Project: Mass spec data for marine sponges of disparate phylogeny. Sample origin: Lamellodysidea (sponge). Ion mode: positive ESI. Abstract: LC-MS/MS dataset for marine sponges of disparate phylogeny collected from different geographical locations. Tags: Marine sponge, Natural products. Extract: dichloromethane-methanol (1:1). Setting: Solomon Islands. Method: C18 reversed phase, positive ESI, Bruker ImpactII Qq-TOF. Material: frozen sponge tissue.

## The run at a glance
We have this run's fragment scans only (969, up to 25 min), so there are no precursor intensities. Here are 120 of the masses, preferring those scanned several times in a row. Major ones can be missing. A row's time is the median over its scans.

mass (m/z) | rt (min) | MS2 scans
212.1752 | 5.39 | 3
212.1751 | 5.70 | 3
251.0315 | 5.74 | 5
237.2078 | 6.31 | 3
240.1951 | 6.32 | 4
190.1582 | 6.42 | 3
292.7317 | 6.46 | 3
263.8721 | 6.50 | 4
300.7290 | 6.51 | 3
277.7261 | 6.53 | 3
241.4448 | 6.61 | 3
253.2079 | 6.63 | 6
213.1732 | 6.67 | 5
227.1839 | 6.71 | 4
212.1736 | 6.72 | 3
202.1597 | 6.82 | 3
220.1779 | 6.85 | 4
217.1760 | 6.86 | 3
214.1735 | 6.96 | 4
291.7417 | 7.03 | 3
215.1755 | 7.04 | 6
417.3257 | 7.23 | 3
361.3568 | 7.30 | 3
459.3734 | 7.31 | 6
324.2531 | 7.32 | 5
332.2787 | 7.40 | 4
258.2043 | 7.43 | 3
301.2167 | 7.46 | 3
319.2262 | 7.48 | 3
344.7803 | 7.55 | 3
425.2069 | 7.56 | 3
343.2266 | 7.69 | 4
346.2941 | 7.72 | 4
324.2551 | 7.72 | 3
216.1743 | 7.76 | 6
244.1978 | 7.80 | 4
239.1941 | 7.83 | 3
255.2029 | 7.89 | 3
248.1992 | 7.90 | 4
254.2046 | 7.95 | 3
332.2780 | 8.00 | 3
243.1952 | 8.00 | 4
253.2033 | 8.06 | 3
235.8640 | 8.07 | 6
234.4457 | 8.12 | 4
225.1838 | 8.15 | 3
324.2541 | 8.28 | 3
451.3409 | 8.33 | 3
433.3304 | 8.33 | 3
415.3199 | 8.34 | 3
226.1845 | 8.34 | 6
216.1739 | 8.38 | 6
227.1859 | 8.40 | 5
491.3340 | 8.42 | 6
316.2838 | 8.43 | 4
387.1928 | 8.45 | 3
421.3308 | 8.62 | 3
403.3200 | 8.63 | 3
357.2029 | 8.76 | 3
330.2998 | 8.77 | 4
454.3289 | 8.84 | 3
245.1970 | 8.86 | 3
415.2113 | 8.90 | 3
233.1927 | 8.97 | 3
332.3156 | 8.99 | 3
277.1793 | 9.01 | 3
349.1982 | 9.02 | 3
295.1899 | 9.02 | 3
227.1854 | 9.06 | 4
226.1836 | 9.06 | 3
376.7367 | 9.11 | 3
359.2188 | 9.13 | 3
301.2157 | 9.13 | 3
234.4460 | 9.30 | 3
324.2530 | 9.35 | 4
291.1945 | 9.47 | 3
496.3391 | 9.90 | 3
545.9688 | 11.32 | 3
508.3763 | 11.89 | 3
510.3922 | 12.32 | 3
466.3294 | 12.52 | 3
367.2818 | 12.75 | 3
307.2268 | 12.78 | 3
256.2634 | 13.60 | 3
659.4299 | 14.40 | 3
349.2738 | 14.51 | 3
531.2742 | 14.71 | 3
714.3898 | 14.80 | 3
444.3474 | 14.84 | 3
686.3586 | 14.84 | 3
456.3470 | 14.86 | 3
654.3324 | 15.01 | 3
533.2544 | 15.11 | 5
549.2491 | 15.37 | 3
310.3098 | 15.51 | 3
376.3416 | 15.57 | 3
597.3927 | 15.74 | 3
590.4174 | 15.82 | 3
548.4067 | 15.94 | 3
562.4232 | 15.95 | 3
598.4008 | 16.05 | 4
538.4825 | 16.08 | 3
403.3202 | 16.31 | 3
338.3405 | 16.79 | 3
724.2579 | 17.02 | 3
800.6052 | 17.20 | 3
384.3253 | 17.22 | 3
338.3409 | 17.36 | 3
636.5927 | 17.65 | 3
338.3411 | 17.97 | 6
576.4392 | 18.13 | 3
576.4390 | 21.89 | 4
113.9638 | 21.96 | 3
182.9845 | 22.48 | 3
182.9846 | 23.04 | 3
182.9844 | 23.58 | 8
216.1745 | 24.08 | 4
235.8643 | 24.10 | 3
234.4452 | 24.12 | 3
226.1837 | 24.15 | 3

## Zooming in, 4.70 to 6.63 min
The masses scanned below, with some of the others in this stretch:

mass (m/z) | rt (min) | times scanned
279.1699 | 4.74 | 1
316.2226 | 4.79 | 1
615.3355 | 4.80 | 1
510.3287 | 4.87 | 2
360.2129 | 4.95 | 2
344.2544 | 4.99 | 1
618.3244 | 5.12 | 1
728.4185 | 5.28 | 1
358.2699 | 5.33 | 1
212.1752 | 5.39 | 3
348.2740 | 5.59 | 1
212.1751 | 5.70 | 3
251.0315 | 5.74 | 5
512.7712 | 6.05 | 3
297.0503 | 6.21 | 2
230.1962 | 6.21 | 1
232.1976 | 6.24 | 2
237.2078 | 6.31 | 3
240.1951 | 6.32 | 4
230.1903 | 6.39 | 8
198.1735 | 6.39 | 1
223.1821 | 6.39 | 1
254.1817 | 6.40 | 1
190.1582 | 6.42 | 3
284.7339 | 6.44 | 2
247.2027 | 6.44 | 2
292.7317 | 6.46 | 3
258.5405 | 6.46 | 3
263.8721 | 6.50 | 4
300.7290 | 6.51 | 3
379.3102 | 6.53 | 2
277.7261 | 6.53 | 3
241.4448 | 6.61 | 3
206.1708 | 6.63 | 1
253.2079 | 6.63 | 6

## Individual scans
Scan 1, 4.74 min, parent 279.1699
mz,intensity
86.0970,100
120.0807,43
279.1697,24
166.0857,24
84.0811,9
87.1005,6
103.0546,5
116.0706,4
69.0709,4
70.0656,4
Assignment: [M+H]+, C15H22N2O3, CC(C)CC(N)C(=O)NC(Cc1ccccc1)C(=O)O, H-Leu-Phe-OH [level 2] Stereochemistry is not determined.

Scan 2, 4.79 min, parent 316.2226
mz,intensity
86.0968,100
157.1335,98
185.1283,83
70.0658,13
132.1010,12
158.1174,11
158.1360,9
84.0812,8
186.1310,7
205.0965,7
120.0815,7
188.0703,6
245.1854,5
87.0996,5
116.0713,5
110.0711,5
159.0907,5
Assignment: Fragments: 185.1283 C9H17N2O2+, 158.1174 C8H16NO2+, 157.1335 C8H17N2O+, 132.1010 C6H14NO2+, 86.0968 C5H12N+, 70.0658 C4H8N+. Ion C15H30N3O4+, likely [M+H]+ of C15H29N3O4; structure open. Estimated probability 0.98.
Chance of each structure for C15H29N3O4 [M+H]+:
  Ala-Ile-Ile, CCC(C)C(NC(=O)C(NC(=O)C(C)N)C(C)CC)C(=O)O: 0.08
  Ala-Ile-Leu, CCC(C)C(NC(=O)C(C)N)C(=O)NC(CC(C)C)C(=O)O: 0.06
  Ala-Leu-Ile, CCC(C)C(NC(=O)C(CC(C)C)NC(=O)C(C)N)C(=O)O: 0.05
  Ala-Leu-Leu, CC(C)CC(NC(=O)C(CC(C)C)NC(=O)C(C)N)C(=O)O: 0.03
  none of these: 0.78

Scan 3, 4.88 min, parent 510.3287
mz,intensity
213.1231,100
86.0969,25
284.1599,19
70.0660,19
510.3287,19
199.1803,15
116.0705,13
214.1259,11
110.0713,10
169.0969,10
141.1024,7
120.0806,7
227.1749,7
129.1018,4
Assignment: Ion C25H44N5O6+, likely [M+H]+ of C25H43N5O6; structure open. Estimated probability 1.00.

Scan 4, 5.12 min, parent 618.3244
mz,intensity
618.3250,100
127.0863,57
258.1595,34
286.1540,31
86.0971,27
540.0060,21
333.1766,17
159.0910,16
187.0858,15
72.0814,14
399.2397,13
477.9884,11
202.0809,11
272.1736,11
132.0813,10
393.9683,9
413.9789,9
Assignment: Assigned ions: 286.1540 C16H20N3O2+, 258.1595 C15H20N3O+, 127.0863 C6H11N2O+. Ion C29H44N7O8+, likely [M+H]+ of C29H43N7O8; structure open. Estimated probability 0.96.

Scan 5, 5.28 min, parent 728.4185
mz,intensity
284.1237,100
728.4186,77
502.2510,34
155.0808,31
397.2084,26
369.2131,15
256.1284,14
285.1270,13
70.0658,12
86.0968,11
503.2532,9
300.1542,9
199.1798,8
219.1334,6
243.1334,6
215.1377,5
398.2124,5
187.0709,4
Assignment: By mass alone: 86.0968 C5H12N+, 70.0658 C4H8N+.

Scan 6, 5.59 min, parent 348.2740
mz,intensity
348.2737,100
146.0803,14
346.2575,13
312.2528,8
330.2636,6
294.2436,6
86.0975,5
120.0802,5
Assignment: Ion C18H38NO5+, likely [M+H]+ of C18H37NO5; structure open. Estimated probability 0.98.

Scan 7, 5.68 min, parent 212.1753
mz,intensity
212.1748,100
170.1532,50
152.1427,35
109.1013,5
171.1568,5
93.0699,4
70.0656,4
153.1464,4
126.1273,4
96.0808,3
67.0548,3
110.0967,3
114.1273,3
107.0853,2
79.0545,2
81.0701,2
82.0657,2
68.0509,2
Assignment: Fragments: 170.1532 C10H20NO+, 152.1427 C10H18N+, 126.1273 C8H16N+, 109.1013 C8H13+, 93.0699 C7H9+, 70.0656 C4H8N+. Ion C11H22N3O+, likely [M+H]+ of C11H21N3O; structure open. Estimated probability 0.78.

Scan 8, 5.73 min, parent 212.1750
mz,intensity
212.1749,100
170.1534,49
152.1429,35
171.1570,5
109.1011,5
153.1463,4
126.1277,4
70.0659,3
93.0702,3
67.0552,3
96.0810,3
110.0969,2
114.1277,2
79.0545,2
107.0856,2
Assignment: Peaks explained: 170.1534 C10H20NO+, 152.1429 C10H18N+. Ion C11H22N3O+, likely [M+H]+ of C11H21N3O; structure open. Estimated probability 0.76.
Chance of each structure for C11H21N3O [M+H]+:
  6-epi-monanchorin, CCCCCC1OC2CCC1NC(=N)N2: 0.41
  5-pentyl-9-oxa-2,4-diazabicyclo[4.2.1]non-2-en-3-amine, CCCCCC1N=C(N)NC2CCC1O2: 0.13
  none of these: 0.46

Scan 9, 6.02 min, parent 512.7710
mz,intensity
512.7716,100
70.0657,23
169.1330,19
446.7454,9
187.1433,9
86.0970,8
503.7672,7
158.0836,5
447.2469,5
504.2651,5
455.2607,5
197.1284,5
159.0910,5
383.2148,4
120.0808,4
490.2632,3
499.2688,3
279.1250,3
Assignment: By mass alone: 159.0910 C10H11N2+, 86.0970 C5H12N+, 70.0657 C4H8N+. Often a marker: 159.0910 (tryptophan immonium), 86.0970 (leucine or isoleucine immonium), 70.0657 (proline immonium); isomers are possible.

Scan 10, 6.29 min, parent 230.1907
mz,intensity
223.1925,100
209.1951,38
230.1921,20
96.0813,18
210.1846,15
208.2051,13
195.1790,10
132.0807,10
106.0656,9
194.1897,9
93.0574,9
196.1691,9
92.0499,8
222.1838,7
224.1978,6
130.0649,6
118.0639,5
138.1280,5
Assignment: Composition C16H24N+; not identified further. This scan alone may not settle the call. Much of the strong signal is not assigned to this ion.

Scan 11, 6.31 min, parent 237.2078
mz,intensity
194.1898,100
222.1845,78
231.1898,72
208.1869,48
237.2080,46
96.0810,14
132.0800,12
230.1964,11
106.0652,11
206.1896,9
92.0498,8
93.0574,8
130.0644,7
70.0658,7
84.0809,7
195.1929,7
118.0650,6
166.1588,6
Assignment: By mass alone: 106.0652 C7H8N+, 96.0810 C6H10N+, 92.0498 C6H6N+, 84.0809 C5H10N+, 70.0658 C4H8N+.

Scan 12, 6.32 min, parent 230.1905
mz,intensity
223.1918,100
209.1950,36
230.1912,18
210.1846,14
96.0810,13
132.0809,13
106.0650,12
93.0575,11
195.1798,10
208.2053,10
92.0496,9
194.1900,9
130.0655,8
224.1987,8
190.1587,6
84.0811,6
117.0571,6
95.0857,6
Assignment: Composition C16H24N+; not identified further. This scan alone may not settle the call. Much of the strong signal is not assigned to this ion.

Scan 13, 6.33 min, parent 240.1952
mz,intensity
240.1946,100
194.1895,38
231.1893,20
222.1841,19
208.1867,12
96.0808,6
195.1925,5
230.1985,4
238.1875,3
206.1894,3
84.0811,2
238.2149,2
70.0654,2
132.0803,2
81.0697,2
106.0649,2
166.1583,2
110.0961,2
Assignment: Neutral losses: H2O to 222.1841, CH2O2 to 194.1895. Best ion formula, uncertain: C14H26NO2+. Estimated probability 0.66.

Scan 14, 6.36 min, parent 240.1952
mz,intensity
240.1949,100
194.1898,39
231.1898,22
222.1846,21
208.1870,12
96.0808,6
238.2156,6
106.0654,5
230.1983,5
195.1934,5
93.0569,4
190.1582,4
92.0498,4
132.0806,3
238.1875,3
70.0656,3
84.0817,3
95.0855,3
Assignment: Neutral losses: H2O to 222.1846, CH2O2 to 194.1898. Best ion formula, uncertain: C14H26NO2+. Estimated probability 0.66.

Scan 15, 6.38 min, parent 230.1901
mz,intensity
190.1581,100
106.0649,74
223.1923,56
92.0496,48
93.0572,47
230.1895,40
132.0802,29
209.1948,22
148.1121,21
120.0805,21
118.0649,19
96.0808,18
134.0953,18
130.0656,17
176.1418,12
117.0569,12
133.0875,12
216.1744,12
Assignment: Peaks explained: 118.0649 C8H8N+, 106.0649 C7H8N+, 96.0808 C6H10N+, 92.0496 C6H6N+. Composition C16H24N+; not identified further. Estimated probability 0.97.

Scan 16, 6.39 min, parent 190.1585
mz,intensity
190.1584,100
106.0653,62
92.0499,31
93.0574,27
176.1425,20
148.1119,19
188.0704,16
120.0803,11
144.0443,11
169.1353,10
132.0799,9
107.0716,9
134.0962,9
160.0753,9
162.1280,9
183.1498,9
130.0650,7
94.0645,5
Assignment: Ion C13H20N+, likely [M+H]+ of C13H19N; structure open. Estimated probability 0.72. Class: Pyridines and derivatives.
Chance of each structure for C13H19N [M+H]+:
  3-oct-7-enylpyridine, C=CCCCCCCc1cccnc1: 0.17
  2-oct-7-enylpyridine, C=CCCCCCCc1ccccn1: 0.07
  3-(5-cyclopropylpentyl)pyridine, c1cncc(CCCCCC2CC2)c1: 0.03
  none of these: 0.73

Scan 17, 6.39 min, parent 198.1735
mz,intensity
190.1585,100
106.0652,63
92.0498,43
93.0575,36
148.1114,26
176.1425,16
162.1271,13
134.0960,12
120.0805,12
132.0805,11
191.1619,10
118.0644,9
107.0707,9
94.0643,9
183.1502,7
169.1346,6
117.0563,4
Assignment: No annotation.

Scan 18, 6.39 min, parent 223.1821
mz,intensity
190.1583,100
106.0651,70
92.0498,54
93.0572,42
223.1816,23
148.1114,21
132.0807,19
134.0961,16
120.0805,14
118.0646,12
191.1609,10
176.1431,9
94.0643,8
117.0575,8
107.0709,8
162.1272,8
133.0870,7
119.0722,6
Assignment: By mass alone: 106.0651 C7H8N+, 92.0498 C6H6N+.

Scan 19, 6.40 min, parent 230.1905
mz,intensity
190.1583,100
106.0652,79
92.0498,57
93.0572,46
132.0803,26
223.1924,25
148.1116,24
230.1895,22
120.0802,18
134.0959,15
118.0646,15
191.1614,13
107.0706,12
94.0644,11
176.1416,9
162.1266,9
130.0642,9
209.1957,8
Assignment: Fragments: 106.0652 C7H8N+, 92.0498 C6H6N+. Ion C16H24N+, likely [M+H]+ of C16H23N; structure open. Estimated probability 0.73.

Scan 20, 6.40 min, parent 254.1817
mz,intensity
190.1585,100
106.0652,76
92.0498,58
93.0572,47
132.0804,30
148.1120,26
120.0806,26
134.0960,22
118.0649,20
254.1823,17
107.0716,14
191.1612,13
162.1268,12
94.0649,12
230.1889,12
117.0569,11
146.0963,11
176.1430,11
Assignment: Unknown.

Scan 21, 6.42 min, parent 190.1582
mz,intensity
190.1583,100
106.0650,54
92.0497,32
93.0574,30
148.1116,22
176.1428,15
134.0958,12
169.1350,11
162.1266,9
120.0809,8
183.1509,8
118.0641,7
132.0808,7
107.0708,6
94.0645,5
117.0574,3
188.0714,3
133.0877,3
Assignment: Ion C13H20N+, likely [M+H]+ of C13H19N; structure open. Estimated probability 0.73. Class: Pyridines and derivatives.
Chance of each structure for C13H19N [M+H]+:
  3-oct-7-enylpyridine, C=CCCCCCCc1cccnc1: 0.17
  2-oct-7-enylpyridine, C=CCCCCCCc1ccccn1: 0.07
  3-(5-cyclopropylpentyl)pyridine, c1cncc(CCCCCC2CC2)c1: 0.03
  none of these: 0.73

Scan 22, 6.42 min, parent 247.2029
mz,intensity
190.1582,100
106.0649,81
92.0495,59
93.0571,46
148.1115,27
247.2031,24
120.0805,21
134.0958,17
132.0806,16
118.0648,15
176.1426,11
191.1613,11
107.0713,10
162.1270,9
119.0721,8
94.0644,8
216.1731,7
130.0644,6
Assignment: Unknown.

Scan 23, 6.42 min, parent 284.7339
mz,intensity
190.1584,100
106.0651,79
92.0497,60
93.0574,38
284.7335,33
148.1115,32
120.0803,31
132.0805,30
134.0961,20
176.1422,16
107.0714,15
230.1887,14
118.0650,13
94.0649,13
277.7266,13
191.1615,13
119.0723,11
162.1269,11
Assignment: Unknown.

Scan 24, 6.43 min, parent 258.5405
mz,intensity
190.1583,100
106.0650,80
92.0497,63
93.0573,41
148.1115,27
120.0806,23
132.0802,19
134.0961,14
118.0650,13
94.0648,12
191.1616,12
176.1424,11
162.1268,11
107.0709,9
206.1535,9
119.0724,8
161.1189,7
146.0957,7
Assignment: Not annotated.

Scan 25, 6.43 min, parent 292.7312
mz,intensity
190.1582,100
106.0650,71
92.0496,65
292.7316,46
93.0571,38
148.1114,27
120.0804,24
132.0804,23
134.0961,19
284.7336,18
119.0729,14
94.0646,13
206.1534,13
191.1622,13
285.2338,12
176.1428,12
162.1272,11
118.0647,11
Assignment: By mass alone: 92.0496 C6H6N+.

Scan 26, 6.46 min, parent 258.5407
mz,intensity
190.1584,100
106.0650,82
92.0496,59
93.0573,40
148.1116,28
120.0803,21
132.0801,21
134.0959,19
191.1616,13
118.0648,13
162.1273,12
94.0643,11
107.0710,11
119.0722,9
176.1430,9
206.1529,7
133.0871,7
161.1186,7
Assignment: No confident match or formula.

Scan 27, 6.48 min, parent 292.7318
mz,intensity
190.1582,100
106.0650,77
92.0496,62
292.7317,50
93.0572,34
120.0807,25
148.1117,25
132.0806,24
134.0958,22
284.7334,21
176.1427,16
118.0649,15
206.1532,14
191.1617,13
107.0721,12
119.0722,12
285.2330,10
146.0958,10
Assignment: By mass alone: 92.0496 C6H6N+.

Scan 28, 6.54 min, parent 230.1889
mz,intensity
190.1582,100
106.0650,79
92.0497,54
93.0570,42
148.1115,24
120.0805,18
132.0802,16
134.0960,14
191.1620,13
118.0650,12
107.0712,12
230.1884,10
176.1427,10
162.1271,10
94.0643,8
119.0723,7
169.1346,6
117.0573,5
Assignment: Peaks explained: 118.0650 C8H8N+, 106.0650 C7H8N+, 94.0643 C6H8N+, 92.0497 C6H6N+. Ion C16H24N+, likely [M+H]+ of C16H23N; structure open. Estimated probability 0.74.

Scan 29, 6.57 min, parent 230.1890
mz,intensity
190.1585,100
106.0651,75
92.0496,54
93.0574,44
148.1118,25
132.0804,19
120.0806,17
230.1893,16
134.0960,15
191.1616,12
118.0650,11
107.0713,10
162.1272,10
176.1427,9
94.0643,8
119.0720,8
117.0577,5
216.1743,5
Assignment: Fragments: 118.0650 C8H8N+, 106.0651 C7H8N+, 94.0643 C6H8N+, 92.0496 C6H6N+. Ion C16H24N+, likely [M+H]+ of C16H23N; structure open. Estimated probability 0.74.

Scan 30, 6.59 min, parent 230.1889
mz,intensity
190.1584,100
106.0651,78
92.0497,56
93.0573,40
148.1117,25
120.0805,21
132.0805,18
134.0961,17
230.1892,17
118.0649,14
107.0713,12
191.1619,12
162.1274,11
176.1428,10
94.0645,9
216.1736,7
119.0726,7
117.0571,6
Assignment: Ion C16H24N+, likely [M+H]+ of C16H23N; structure open. Estimated probability 0.74.

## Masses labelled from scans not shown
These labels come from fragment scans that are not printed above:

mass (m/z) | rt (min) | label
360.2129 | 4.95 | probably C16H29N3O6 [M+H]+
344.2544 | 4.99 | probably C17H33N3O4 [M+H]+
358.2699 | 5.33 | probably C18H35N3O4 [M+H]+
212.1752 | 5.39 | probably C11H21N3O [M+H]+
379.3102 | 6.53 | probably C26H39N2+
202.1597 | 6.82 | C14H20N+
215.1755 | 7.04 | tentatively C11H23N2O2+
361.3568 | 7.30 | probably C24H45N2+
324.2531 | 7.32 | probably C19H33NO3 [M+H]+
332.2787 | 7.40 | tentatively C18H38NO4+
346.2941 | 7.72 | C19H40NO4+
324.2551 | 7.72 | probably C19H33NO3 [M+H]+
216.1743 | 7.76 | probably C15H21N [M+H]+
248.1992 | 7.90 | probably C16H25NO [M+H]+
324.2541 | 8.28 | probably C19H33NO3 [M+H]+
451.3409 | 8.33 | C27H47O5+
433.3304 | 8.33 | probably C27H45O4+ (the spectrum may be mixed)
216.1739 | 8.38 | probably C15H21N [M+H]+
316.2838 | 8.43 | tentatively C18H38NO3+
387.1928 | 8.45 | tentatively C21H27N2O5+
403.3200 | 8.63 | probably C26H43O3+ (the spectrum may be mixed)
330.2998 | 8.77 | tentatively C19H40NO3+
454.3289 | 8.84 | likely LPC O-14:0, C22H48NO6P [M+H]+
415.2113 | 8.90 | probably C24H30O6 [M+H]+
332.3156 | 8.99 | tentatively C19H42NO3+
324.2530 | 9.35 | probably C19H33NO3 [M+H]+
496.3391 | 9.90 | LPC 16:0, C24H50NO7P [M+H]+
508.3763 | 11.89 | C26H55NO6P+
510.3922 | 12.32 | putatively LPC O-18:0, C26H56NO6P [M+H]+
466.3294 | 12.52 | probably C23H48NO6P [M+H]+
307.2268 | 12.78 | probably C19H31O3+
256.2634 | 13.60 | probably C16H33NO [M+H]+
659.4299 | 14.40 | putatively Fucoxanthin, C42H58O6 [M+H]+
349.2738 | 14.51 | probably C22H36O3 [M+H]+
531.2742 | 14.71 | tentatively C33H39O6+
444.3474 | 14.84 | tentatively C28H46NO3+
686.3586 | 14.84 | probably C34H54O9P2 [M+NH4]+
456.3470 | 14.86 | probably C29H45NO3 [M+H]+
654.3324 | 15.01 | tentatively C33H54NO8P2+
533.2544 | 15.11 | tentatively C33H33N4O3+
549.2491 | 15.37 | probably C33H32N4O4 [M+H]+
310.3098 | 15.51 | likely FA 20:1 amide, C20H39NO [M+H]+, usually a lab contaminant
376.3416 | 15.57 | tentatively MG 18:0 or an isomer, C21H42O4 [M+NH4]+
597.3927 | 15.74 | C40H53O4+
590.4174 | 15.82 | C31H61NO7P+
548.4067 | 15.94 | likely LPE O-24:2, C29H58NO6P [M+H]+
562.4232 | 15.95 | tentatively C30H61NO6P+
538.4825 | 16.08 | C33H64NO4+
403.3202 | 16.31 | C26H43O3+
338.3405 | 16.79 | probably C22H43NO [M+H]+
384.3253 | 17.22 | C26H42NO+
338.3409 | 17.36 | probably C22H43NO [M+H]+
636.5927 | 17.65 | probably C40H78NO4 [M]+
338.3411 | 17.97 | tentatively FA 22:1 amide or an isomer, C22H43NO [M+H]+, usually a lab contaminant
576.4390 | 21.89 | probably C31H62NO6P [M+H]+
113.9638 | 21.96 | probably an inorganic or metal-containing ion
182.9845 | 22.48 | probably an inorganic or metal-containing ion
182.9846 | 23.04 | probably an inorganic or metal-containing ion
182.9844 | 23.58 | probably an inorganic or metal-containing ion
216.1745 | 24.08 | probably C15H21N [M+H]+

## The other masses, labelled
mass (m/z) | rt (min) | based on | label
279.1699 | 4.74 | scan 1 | putatively H-Leu-Phe-OH or an isomer, C15H22N2O3 [M+H]+
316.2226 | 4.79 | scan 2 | probably C15H29N3O4 [M+H]+
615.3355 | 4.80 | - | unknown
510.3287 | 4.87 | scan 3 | probably C25H43N5O6 [M+H]+
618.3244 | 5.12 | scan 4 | probably C29H43N7O8 [M+H]+
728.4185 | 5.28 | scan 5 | unknown
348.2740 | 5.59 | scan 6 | probably C18H37NO5 [M+H]+
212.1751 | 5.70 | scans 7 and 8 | probably C11H21N3O [M+H]+
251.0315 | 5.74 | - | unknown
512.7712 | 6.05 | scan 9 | unknown
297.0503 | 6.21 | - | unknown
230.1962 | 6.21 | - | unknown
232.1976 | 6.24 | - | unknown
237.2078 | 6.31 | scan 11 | unknown
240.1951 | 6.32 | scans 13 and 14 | tentatively C14H26NO2+
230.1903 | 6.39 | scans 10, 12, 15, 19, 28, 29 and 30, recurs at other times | probably C16H23N [M+H]+ (perhaps background, or a peak's tail)
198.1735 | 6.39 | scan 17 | unknown
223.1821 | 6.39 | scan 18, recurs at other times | unknown (perhaps background, or a peak's tail)
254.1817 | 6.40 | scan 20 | unknown
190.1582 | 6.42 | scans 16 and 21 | probably C13H19N [M+H]+
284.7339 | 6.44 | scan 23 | unknown
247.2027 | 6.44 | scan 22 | unknown
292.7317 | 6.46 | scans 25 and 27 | unknown
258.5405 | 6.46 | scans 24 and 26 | unknown
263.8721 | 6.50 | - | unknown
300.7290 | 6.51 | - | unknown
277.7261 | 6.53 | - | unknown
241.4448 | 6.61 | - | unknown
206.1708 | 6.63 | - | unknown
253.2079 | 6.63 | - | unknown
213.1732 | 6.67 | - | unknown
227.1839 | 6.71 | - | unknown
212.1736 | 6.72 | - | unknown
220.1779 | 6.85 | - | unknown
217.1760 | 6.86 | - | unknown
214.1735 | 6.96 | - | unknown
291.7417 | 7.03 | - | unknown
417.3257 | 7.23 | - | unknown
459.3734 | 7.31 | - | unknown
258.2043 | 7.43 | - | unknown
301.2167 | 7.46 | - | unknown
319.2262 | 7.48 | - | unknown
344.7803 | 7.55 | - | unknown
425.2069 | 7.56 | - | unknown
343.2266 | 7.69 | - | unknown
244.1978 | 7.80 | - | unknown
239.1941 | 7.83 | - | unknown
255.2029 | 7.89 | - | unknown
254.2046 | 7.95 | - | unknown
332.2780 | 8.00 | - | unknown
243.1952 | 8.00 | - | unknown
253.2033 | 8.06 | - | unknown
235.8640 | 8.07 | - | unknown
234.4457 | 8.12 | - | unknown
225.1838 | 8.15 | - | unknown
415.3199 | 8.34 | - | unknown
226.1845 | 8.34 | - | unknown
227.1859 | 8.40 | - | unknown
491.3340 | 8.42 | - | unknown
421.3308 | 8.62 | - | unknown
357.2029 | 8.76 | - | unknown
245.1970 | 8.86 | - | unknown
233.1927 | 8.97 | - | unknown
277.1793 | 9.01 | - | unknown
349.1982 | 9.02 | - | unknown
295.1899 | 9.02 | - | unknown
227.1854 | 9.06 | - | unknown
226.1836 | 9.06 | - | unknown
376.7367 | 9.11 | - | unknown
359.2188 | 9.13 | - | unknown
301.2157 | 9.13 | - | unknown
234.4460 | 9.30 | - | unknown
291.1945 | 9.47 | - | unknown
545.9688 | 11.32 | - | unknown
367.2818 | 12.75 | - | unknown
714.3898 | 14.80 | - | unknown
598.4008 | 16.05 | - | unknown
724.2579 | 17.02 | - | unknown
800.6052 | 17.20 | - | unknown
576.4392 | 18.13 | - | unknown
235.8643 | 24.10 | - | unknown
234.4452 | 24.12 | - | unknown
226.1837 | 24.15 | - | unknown